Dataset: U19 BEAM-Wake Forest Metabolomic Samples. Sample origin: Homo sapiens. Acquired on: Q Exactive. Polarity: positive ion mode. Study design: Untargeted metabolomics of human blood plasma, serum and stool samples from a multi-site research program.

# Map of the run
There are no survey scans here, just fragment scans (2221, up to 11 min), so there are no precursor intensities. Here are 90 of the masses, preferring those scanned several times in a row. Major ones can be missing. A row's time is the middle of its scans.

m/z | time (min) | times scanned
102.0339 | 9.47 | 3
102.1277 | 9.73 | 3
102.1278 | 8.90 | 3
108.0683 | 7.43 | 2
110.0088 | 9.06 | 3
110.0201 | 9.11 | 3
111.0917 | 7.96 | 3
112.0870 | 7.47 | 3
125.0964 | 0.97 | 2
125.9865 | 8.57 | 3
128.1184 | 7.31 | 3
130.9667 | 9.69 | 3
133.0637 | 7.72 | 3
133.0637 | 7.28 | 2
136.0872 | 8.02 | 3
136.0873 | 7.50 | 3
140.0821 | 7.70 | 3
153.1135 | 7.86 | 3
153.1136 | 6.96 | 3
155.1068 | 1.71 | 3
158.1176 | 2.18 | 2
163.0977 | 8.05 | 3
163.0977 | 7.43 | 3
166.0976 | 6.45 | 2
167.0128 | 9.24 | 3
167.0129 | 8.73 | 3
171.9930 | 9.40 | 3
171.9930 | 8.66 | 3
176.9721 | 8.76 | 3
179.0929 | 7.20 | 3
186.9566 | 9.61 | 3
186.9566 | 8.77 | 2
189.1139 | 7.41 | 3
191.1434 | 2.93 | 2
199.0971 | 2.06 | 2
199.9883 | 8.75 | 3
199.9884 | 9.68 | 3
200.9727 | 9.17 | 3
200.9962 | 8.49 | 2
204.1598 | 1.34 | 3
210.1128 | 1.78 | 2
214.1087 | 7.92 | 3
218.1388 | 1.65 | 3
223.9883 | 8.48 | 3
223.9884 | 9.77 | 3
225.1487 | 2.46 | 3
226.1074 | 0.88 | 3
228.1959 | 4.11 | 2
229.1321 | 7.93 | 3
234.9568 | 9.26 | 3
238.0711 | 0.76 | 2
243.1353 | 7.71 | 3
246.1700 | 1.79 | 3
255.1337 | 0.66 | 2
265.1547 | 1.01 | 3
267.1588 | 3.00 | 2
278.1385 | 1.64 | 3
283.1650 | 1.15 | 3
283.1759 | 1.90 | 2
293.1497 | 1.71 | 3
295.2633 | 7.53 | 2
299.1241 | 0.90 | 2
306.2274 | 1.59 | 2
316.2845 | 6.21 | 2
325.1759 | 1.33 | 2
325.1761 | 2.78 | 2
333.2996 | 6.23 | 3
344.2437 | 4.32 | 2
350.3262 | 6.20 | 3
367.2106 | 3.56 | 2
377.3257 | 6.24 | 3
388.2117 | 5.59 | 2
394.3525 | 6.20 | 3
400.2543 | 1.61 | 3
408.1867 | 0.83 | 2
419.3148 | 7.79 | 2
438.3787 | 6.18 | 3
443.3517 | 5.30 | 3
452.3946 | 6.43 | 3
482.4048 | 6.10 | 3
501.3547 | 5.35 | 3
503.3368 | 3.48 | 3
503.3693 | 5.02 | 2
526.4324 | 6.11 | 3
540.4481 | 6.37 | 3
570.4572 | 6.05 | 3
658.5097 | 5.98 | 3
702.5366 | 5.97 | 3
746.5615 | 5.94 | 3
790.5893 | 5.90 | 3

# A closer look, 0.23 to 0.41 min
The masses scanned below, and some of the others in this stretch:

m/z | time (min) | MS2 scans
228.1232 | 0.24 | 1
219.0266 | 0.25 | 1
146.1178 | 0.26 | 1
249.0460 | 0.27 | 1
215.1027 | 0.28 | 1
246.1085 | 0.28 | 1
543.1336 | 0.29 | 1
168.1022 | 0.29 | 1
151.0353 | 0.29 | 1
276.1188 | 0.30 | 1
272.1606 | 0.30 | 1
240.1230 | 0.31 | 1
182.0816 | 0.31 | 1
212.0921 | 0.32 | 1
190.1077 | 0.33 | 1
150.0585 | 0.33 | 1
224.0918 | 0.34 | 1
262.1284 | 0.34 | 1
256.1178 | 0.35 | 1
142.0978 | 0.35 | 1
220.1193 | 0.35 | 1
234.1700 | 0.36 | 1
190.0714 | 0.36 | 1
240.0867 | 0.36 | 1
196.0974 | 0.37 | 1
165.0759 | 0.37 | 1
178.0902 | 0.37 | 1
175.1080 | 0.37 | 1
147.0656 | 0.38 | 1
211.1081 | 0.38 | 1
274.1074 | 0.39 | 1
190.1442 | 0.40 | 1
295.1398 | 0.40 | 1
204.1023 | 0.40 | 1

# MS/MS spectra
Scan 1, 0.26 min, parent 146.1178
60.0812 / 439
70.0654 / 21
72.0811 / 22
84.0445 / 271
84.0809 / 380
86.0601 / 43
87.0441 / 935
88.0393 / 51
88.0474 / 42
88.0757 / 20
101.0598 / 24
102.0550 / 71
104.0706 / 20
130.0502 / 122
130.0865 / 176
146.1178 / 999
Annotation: Composition C7H16NO2+; not identified further.
Annotated peaks: m/z 146.1178 C7H16NO2+ (precursor); m/z 130.0865 C6H12NO2+ loss of CH4; m/z 102.0550 C4H8NO2+ loss of C3H8; m/z 88.0393 C3H6NO2+ loss of C4H10; m/z 87.0441 C4H7O2+ loss of C3H9N; m/z 86.0601 C4H8NO+ loss of C3H8O; m/z 84.0809 C5H10N+ loss of C2H6O2; m/z 84.0445 C4H6NO+; m/z 60.0812 C3H10N+ loss of C4H6O2

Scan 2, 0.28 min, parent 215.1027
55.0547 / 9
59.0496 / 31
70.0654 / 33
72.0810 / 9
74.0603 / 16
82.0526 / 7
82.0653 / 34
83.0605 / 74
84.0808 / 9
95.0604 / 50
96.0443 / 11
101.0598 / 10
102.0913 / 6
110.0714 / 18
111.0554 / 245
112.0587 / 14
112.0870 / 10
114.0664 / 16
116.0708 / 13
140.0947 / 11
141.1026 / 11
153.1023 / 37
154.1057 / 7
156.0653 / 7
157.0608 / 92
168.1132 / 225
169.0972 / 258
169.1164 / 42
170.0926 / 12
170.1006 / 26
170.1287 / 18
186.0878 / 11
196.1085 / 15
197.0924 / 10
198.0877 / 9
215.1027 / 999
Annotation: Ion C9H15N2O4+, likely [M+H]+ of C9H14N2O4; structure open.
Annotated peaks: m/z 215.1027 C9H15N2O4+ (precursor); m/z 169.0972 C8H13N2O2+ loss of CH2O2; m/z 157.0608 C6H9N2O3+ loss of C3H6O; m/z 153.1023 C8H13N2O+ loss of CH2O3; m/z 141.1026 C7H13N2O+ loss of C2H2O3; m/z 116.0708 C5H10NO2+ loss of C4H5NO2; m/z 111.0554 C5H7N2O+; m/z 96.0443 C5H6NO+; m/z 95.0604 C5H7N2+; m/z 83.0605 C4H7N2+; m/z 82.0653 C5H8N+; m/z 74.0603 C3H8NO+; m/z 70.0654 C4H8N+; m/z 59.0496 C3H7O+

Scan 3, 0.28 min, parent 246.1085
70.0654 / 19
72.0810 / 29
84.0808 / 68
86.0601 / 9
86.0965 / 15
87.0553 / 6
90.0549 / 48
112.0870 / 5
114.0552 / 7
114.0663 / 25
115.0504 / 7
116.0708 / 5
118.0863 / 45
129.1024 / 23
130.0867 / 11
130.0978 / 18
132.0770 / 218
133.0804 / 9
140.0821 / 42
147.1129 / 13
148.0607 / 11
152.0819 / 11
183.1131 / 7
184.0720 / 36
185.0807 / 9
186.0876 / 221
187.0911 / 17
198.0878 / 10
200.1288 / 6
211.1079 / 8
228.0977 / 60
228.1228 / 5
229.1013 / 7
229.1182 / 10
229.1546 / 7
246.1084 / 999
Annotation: Composition C9H16N3O5+; not identified further.
Annotated peaks: m/z 246.1084 C9H16N3O5+ (precursor); m/z 228.0977 C9H14N3O4+ loss of H2O; m/z 198.0878 C8H12N3O3+ loss of CH4O2; m/z 186.0876 C7H12N3O3+ loss of C2H4O2; m/z 184.0720 C7H10N3O3+ loss of C2H6O2; m/z 152.0819 C7H10N3O+ loss of C2H6O4; m/z 148.0607 C5H10NO4+ loss of C4H6N2O; m/z 147.1129 C6H15N2O2+ loss of C3HNO3; m/z 140.0821 C6H10N3O+; m/z 132.0770 C4H10N3O2+; m/z 130.0978 C5H12N3O+; m/z 130.0867 C6H12NO2+; m/z 129.1024 C6H13N2O+; m/z 118.0863 C5H12NO2+; m/z 114.0663 C4H8N3O+; m/z 90.0549 C3H8NO2+; m/z 86.0965 C5H12N+; m/z 86.0601 C4H8NO+; m/z 84.0808 C5H10N+; m/z 72.0810 C4H10N+; m/z 70.0654 C4H8N+

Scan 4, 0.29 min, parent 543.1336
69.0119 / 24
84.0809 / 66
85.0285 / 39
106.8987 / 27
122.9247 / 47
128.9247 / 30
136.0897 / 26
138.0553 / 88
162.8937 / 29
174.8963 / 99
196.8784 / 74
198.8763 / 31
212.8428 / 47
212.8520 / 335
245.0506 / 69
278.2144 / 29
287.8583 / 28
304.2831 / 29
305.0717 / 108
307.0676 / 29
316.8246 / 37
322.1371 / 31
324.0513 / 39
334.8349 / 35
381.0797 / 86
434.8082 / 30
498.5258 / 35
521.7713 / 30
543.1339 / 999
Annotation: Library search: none. No formula scored well. Fragments with one fitting formula: 138.0553 C7H8NO2+, 85.0285 C4H5O2+, 84.0809 C5H10N+.

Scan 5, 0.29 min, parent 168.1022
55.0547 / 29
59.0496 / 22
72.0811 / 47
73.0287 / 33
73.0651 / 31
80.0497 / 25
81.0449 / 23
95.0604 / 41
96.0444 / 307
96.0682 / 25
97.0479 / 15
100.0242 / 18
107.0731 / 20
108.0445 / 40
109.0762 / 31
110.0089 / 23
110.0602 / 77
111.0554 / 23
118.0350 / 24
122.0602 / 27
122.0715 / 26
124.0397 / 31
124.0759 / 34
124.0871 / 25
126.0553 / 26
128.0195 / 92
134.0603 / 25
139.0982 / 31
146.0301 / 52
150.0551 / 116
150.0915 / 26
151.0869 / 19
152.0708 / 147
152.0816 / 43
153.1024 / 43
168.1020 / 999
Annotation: Composition C9H14NO2+; not identified further.
Annotated peaks: m/z 168.1020 C9H14NO2+ (precursor); m/z 152.0708 C8H10NO2+ loss of CH4; m/z 150.0915 C9H12NO+ loss of H2O; m/z 134.0603 C8H8NO+; m/z 126.0553 C6H8NO2+ loss of C3H6; m/z 124.0759 C7H10NO+ loss of C2H4O; m/z 124.0397 C6H6NO2+ loss of C3H8; m/z 122.0602 C7H8NO+ loss of C2H6O; m/z 110.0602 C6H8NO+ loss of C3H6O; m/z 108.0445 C6H6NO+ loss of C3H8O; m/z 96.0444 C5H6NO+ loss of C4H8O; m/z 80.0497 C5H6N+ loss of C4H8O2; m/z 73.0651 C4H9O+ loss of C5H5NO; m/z 73.0287 C3H5O2+ loss of C6H9N; m/z 72.0811 C4H10N+ loss of C5H4O2; m/z 59.0496 C3H7O+; m/z 55.0547 C4H7+

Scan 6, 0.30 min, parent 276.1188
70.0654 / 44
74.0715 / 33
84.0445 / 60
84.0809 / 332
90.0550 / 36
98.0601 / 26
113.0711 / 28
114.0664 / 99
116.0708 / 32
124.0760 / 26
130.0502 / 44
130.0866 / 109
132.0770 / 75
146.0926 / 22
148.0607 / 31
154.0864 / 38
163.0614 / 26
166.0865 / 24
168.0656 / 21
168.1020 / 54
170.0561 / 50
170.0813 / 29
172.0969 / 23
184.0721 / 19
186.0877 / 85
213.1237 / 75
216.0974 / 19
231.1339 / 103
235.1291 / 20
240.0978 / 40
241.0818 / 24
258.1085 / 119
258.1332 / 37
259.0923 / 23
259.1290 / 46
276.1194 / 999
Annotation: Best ion formula, uncertain: C10H18N3O6+. Class: Carboxylic acids and derivatives.
Annotated peaks: m/z 276.1194 C10H18N3O6+ (precursor); m/z 259.0923 C10H15N2O6+ loss of NH3; m/z 258.1085 C10H16N3O5+ loss of H2O; m/z 241.0818 C10H13N2O5+ loss of H2O + NH3; m/z 240.0978 C10H14N3O4+ loss of 2 H2O; m/z 216.0974 C8H14N3O4+ loss of C2H4O2; m/z 186.0877 C7H12N3O3+ loss of C3H6O3; m/z 172.0969 C8H14NO3+; m/z 170.0813 C8H12NO3+; m/z 170.0561 C6H8N3O3+; m/z 168.1020 C9H14NO2+; m/z 168.0656 C8H10NO3+; m/z 166.0865 C9H12NO2+; m/z 154.0864 C8H12NO2+; m/z 148.0607 C5H10NO4+; m/z 146.0926 C5H12N3O2+; m/z 132.0770 C4H10N3O2+; m/z 130.0866 C6H12NO2+; m/z 130.0502 C5H8NO3+; m/z 124.0760 C7H10NO+; m/z 114.0664 C4H8N3O+; m/z 113.0711 C5H9N2O+; m/z 98.0601 C5H8NO+; m/z 90.0550 C3H8NO2+; m/z 84.0809 C5H10N+; m/z 84.0445 C4H6NO+; m/z 70.0654 C4H8N+

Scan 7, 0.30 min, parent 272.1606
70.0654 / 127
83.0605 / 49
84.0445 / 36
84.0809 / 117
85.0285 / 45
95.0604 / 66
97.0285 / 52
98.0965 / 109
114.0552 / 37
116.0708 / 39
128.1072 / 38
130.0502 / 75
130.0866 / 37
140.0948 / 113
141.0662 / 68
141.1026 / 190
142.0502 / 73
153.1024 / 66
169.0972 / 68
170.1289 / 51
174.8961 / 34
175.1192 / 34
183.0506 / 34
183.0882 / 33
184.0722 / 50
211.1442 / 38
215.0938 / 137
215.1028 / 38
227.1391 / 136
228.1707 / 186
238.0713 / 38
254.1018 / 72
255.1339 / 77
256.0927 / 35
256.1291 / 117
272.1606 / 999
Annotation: Ion C12H22N3O4+, likely [M+H]+ of C12H21N3O4; structure open.
Annotated peaks: m/z 272.1606 C12H22N3O4+ (precursor); m/z 256.1291 C11H18N3O4+ loss of CH4; m/z 255.1339 C12H19N2O4+ loss of NH3; m/z 228.1707 C11H22N3O2+ loss of CO2; m/z 227.1391 C11H19N2O3+ loss of CH3NO; m/z 215.1028 C9H15N2O4+ loss of C3H7N; m/z 211.1442 C11H19N2O2+ loss of CH3NO2; m/z 183.0882 C9H13NO3+•; m/z 170.1289 C8H16N3O+; m/z 169.0972 C8H13N2O2+; m/z 153.1024 C8H13N2O+; m/z 142.0502 C6H8NO3+; m/z 141.1026 C7H13N2O+; m/z 141.0662 C6H9N2O2+; m/z 130.0866 C6H12NO2+; m/z 130.0502 C5H8NO3+; m/z 128.1072 C7H14NO+; m/z 116.0708 C5H10NO2+; m/z 114.0552 C5H8NO2+; m/z 98.0965 C6H12N+; m/z 97.0285 C5H5O2+; m/z 95.0604 C5H7N2+; m/z 85.0285 C4H5O2+; m/z 84.0809 C5H10N+; m/z 84.0445 C4H6NO+; m/z 83.0605 C4H7N2+; m/z 70.0654 C4H8N+

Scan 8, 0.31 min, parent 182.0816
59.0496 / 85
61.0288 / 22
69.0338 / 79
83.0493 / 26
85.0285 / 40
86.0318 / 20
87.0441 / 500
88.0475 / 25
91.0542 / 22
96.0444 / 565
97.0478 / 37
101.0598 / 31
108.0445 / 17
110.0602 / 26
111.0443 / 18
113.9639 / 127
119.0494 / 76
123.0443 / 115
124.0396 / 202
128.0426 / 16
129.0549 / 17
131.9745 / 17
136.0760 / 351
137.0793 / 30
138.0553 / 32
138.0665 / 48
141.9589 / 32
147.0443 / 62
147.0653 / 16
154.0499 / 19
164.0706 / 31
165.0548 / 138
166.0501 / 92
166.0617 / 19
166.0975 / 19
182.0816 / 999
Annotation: Composition C9H12NO3+; not identified further.
Annotated peaks: m/z 182.0816 C9H12NO3+ (precursor); m/z 166.0501 C8H8NO3+ loss of CH4; m/z 165.0548 C9H9O3+ loss of NH3; m/z 164.0706 C9H10NO2+ loss of H2O; m/z 147.0443 C9H7O2+ loss of H2O + NH3; m/z 138.0553 C7H8NO2+ loss of C2H4O; m/z 136.0760 C8H10NO+ loss of CH2O2; m/z 124.0396 C6H6NO2+ loss of C3H6O; m/z 123.0443 C7H7O2+ loss of C2H5NO; m/z 119.0494 C8H7O+ loss of CH5NO2; m/z 110.0602 C6H8NO+ loss of C3H4O2; m/z 101.0598 C5H9O2+ loss of C4H3NO; m/z 96.0444 C5H6NO+ loss of C4H6O2; m/z 87.0441 C4H7O2+ loss of C5H5NO; m/z 85.0285 C4H5O2+ loss of C5H7NO; m/z 83.0493 C5H7O+ loss of C4H5NO2; m/z 69.0338 C4H5O+; m/z 59.0496 C3H7O+

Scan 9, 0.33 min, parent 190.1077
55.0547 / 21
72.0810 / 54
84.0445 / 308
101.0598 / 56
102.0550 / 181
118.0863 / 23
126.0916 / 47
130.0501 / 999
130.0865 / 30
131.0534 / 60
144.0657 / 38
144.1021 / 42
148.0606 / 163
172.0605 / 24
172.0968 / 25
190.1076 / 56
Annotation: Composition C8H16NO4+; not identified further. Class: Carboxylic acids and derivatives.
Annotated peaks: m/z 190.1076 C8H16NO4+ (precursor); m/z 148.0606 C5H10NO4+ loss of C3H6; m/z 144.1021 C7H14NO2+ loss of CH2O2; m/z 130.0501 C5H8NO3+ loss of C3H8O; m/z 126.0916 C7H12NO+ loss of CH2O2 + H2O; m/z 102.0550 C4H8NO2+ loss of C4H8O2; m/z 101.0598 C5H9O2+ loss of C3H7NO2; m/z 84.0445 C4H6NO+; m/z 72.0810 C4H10N+

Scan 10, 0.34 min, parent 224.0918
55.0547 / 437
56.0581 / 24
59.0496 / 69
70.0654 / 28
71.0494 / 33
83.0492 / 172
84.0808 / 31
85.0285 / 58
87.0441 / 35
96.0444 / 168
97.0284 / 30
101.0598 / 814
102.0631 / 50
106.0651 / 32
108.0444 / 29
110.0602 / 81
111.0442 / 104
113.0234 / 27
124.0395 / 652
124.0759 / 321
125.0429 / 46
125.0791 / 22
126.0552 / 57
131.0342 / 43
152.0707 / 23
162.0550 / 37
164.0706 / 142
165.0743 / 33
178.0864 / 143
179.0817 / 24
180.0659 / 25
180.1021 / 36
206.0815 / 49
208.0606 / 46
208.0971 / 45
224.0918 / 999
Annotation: Composition C11H14NO4+; not identified further.
Annotated peaks: m/z 224.0918 C11H14NO4+ (precursor); m/z 208.0606 C10H10NO4+ loss of CH4; m/z 206.0815 C11H12NO3+ loss of H2O; m/z 180.1021 C10H14NO2+ loss of CO2; m/z 178.0864 C10H12NO2+ loss of CH2O2; m/z 164.0706 C9H10NO2+ loss of C2H4O2; m/z 162.0550 C9H8NO2+ loss of C2H6O2; m/z 131.0342 C5H7O4+ loss of C6H7N; m/z 126.0552 C6H8NO2+ loss of C5H6O2; m/z 124.0759 C7H10NO+; m/z 124.0395 C6H6NO2+; m/z 111.0442 C6H7O2+; m/z 110.0602 C6H8NO+; m/z 101.0598 C5H9O2+; m/z 96.0444 C5H6NO+; m/z 87.0441 C4H7O2+; m/z 85.0285 C4H5O2+; m/z 83.0492 C5H7O+; m/z 71.0494 C4H7O+; m/z 59.0496 C3H7O+; m/z 55.0547 C4H7+

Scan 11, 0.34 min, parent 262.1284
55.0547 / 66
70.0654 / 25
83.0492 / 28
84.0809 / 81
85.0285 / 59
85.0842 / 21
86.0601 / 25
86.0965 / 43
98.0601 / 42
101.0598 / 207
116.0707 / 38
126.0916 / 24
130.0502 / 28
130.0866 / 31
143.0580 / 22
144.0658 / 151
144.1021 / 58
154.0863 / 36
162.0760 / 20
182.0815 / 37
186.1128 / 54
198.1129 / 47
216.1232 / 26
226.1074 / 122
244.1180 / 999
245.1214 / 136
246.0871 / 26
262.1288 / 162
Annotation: Composition C11H20NO6+; not identified further.
Annotated peaks: m/z 262.1288 C11H20NO6+ (precursor); m/z 244.1180 C11H18NO5+ loss of H2O; m/z 226.1074 C11H16NO4+ loss of 2 H2O; m/z 198.1129 C10H16NO3+ loss of CH2O2 + H2O; m/z 186.1128 C9H16NO3+ loss of C2H4O3; m/z 144.1021 C7H14NO2+; m/z 144.0658 C6H10NO3+; m/z 101.0598 C5H9O2+; m/z 98.0601 C5H8NO+; m/z 86.0965 C5H12N+; m/z 85.0285 C4H5O2+; m/z 84.0809 C5H10N+; m/z 55.0547 C4H7+

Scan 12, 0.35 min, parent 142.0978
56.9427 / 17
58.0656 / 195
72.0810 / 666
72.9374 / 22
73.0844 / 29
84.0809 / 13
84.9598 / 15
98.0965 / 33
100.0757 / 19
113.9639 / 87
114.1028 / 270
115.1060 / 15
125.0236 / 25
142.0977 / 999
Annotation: Composition C6H12N3O+; not identified further.
Annotated peaks: m/z 142.0977 C6H12N3O+ (precursor); m/z 114.1028 C5H12N3+ loss of CO; m/z 72.0810 C4H10N+ loss of C2H2N2O; m/z 58.0656 C3H8N+ loss of C3H4N2O
Chance of each structure for C6H11N3O [M+H]+: 2-imino-1,5,5-trimethylimidazolidin-4-one, CN1C(=N)NC(=O)C1(C)C, p=31%; other, p=69%

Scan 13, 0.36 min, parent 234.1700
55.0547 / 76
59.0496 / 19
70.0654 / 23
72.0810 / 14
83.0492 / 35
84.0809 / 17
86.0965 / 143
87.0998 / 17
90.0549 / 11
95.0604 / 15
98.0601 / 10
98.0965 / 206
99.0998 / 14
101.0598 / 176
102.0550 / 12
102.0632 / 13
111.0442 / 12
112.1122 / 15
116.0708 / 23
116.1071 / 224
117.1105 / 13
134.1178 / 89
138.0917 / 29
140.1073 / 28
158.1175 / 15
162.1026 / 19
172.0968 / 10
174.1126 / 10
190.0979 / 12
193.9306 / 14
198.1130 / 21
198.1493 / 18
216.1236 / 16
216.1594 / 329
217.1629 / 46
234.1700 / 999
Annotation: Ion C11H24NO4+, likely [M+H]+ of C11H23NO4; structure open.
Annotated peaks: m/z 234.1700 C11H24NO4+ (precursor); m/z 216.1594 C11H22NO3+ loss of H2O; m/z 198.1493 C11H20NO2+ loss of 2 H2O; m/z 158.1175 C8H16NO2+ loss of C3H8O2; m/z 140.1073 C8H14NO+; m/z 138.0917 C8H12NO+; m/z 134.1178 C6H16NO2+; m/z 116.1071 C6H14NO+; m/z 116.0708 C5H10NO2+; m/z 112.1122 C7H14N+; m/z 101.0598 C5H9O2+; m/z 98.0965 C6H12N+; m/z 86.0965 C5H12N+; m/z 84.0809 C5H10N+; m/z 83.0492 C5H7O+; m/z 72.0810 C4H10N+; m/z 70.0654 C4H8N+; m/z 59.0496 C3H7O+; m/z 55.0547 C4H7+
Chance of each structure for C11H23NO4 [M+H]+: CC(O)CN(CCCCC(=O)O)CC(C)O (in silico), p=11%; other, p=89%

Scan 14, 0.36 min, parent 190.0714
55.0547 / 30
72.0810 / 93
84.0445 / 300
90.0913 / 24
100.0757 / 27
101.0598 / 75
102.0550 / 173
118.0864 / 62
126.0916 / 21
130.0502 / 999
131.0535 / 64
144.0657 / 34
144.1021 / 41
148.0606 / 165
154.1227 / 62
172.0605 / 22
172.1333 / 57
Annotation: [M+H]+ of N-acetyl-dl-glutamic acid (C7H11NO5); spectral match. CC(=O)NC(CCC(=O)O)C(=O)O. Class: Carboxylic acids and derivatives.
Annotated peaks: m/z 172.0605 C7H10NO4+ loss of H2O; m/z 148.0606 C5H10NO4+ loss of C2H2O; m/z 144.0657 C6H10NO3+ loss of CH2O2; m/z 130.0502 C5H8NO3+ loss of C2H4O2; m/z 118.0864 C5H12NO2+ loss of C2O3; m/z 102.0550 C4H8NO2+ loss of C3H4O3; m/z 101.0598 C5H9O2+ loss of C2H3NO3; m/z 84.0445 C4H6NO+; m/z 72.0810 C4H10N+

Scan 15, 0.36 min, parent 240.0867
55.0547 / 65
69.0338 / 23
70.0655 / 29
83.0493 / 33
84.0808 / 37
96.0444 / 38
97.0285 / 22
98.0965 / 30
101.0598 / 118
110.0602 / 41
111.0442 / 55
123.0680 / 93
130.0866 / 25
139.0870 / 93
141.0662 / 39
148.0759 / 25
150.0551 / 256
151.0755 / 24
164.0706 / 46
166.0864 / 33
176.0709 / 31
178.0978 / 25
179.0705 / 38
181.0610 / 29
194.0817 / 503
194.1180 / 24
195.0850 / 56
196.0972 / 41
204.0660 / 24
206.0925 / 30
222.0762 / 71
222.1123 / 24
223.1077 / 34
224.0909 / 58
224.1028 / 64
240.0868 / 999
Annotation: Composition C11H14NO5+; not identified further.
Annotated peaks: m/z 240.0868 C11H14NO5+ (precursor); m/z 222.0762 C11H12NO4+ loss of H2O; m/z 204.0660 C11H10NO3+ loss of 2 H2O; m/z 196.0972 C10H14NO3+ loss of CO2; m/z 194.0817 C10H12NO3+ loss of CH2O2; m/z 179.0705 C10H11O3+ loss of CH3NO2; m/z 176.0709 C10H10NO2+ loss of CH2O2 + H2O; m/z 166.0864 C9H12NO2+ loss of C2H2O3; m/z 164.0706 C9H10NO2+ loss of C2H4O3; m/z 151.0755 C9H11O2+ loss of C2H3NO3; m/z 150.0551 C8H8NO2+ loss of C3H6O3; m/z 148.0759 C9H10NO+ loss of C2H4O4; m/z 123.0680 C7H9NO+•; m/z 111.0442 C6H7O2+; m/z 110.0602 C6H8NO+; m/z 101.0598 C5H9O2+; m/z 97.0285 C5H5O2+; m/z 96.0444 C5H6NO+; m/z 84.0808 C5H10N+; m/z 83.0493 C5H7O+; m/z 70.0655 C4H8N+; m/z 69.0338 C4H5O+; m/z 55.0547 C4H7+

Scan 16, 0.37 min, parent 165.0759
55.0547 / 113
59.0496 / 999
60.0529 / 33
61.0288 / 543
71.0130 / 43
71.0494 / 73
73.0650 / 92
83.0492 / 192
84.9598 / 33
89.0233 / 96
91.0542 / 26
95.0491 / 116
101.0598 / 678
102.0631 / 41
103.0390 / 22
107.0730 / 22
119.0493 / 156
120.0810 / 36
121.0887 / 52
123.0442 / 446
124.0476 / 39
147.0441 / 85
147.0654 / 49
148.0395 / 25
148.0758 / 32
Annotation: Composition C6H13O5+; not identified further.
Annotated peaks: m/z 147.0654 C6H11O4+ loss of H2O; m/z 101.0598 C5H9O2+ loss of CH2O2 + H2O; m/z 89.0233 C3H5O3+ loss of C3H8O2; m/z 83.0492 C5H7O+; m/z 73.0650 C4H9O+ loss of C2H4O4; m/z 71.0494 C4H7O+ loss of C2H6O4; m/z 71.0130 C3H3O2+; m/z 61.0288 C2H5O2+; m/z 59.0496 C3H7O+; m/z 55.0547 C4H7+

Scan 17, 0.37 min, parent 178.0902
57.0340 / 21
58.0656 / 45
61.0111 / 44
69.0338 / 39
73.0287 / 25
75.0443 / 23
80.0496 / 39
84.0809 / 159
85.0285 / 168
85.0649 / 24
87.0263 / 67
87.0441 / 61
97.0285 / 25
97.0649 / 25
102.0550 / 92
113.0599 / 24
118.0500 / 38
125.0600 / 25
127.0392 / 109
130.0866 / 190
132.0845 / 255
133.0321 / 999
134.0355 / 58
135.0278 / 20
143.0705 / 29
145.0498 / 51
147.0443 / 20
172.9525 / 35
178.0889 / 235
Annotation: Ion C7H16NO2S+, likely [M+H]+ of C7H15NO2S; structure open. Class: Carboxylic acids and derivatives.
Annotated peaks: m/z 178.0889 C7H16NO2S+ (precursor); m/z 133.0321 C5H9O2S+ loss of C2H7N; m/z 132.0845 C6H14NS+ loss of CH2O2; m/z 130.0866 C6H12NO2+ loss of CH4S; m/z 102.0550 C4H8NO2+ loss of C3H8S; m/z 87.0441 C4H7O2+ loss of C3H9NS; m/z 87.0263 C4H7S+ loss of C3H9NO2; m/z 85.0285 C4H5O2+; m/z 84.0809 C5H10N+ loss of C2H6O2S; m/z 61.0111 C2H5S+; m/z 58.0656 C3H8N+
Chance of each structure for C7H15NO2S [M+H]+: 2-(dimethylamino)-4-methylsulfanylbutanoic acid, CSCCC(C(=O)O)N(C)C, p=35%; 2-(ethylamino)-4-methylsulfanylbutanoic acid, CCNC(CCSC)C(=O)O, p=6%; other, p=59%

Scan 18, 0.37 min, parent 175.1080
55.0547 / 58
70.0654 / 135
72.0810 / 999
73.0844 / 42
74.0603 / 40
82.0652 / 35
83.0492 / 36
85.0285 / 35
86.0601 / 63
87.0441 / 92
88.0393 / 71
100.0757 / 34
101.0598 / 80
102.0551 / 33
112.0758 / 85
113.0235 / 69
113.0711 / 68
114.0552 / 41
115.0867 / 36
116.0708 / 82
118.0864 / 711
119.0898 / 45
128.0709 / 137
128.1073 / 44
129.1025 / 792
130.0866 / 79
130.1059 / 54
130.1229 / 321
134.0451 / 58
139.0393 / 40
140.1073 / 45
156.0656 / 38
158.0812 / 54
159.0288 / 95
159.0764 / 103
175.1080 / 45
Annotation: Tentative: Gly-Val (C7H14N2O3, [M+H]+), CC(C)C(NC(=O)CN)C(=O)O, or a close isomer. (Carboxylic acids and derivatives).
Annotated peaks: m/z 175.1080 C7H15N2O3+ (precursor); m/z 159.0764 C6H11N2O3+ loss of CH4; m/z 130.0866 C6H12NO2+ loss of CH3NO; m/z 129.1025 C6H13N2O+ loss of CH2O2; m/z 128.0709 C6H10NO2+ loss of CH5NO; m/z 118.0864 C5H12NO2+ loss of C2H3NO; m/z 116.0708 C5H10NO2+ loss of C2H5NO; m/z 115.0867 C5H11N2O+ loss of C2H4O2; m/z 114.0552 C5H8NO2+ loss of C2H7NO; m/z 113.0711 C5H9N2O+ loss of C2H6O2; m/z 87.0441 C4H7O2+ loss of C3H8N2O; m/z 72.0810 C4H10N+; m/z 70.0654 C4H8N+; m/z 55.0547 C4H7+

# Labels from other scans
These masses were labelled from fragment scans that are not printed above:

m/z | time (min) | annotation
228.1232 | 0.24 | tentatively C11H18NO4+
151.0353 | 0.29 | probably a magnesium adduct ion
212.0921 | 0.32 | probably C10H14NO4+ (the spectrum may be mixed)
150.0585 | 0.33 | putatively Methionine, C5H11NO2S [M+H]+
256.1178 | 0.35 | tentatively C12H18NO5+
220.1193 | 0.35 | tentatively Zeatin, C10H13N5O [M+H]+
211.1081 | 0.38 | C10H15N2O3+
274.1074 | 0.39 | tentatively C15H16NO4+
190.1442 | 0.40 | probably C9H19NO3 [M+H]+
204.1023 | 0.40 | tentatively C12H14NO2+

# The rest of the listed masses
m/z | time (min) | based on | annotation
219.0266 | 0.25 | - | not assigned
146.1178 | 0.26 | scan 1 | C7H16NO2+
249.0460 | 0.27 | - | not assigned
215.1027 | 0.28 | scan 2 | probably C9H14N2O4 [M+H]+
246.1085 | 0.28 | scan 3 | C9H16N3O5+
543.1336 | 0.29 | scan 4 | not assigned
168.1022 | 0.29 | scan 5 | C9H14NO2+
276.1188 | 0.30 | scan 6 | tentatively C10H18N3O6+
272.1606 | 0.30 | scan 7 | probably C12H21N3O4 [M+H]+
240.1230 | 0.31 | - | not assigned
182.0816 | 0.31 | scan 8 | C9H12NO3+
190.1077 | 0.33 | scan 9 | C8H16NO4+
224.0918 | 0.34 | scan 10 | C11H14NO4+
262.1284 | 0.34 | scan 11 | C11H20NO6+
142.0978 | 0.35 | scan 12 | C6H12N3O+
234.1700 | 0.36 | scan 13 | probably C11H23NO4 [M+H]+
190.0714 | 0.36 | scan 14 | putatively N-acetyl-dl-glutamic acid, C7H11NO5 [M+H]+
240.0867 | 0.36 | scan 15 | C11H14NO5+
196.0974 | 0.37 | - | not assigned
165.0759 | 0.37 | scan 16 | C6H13O5+
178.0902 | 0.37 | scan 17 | probably C7H15NO2S [M+H]+
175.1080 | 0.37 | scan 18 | tentatively Gly-Val or an isomer, C7H14N2O3 [M+H]+
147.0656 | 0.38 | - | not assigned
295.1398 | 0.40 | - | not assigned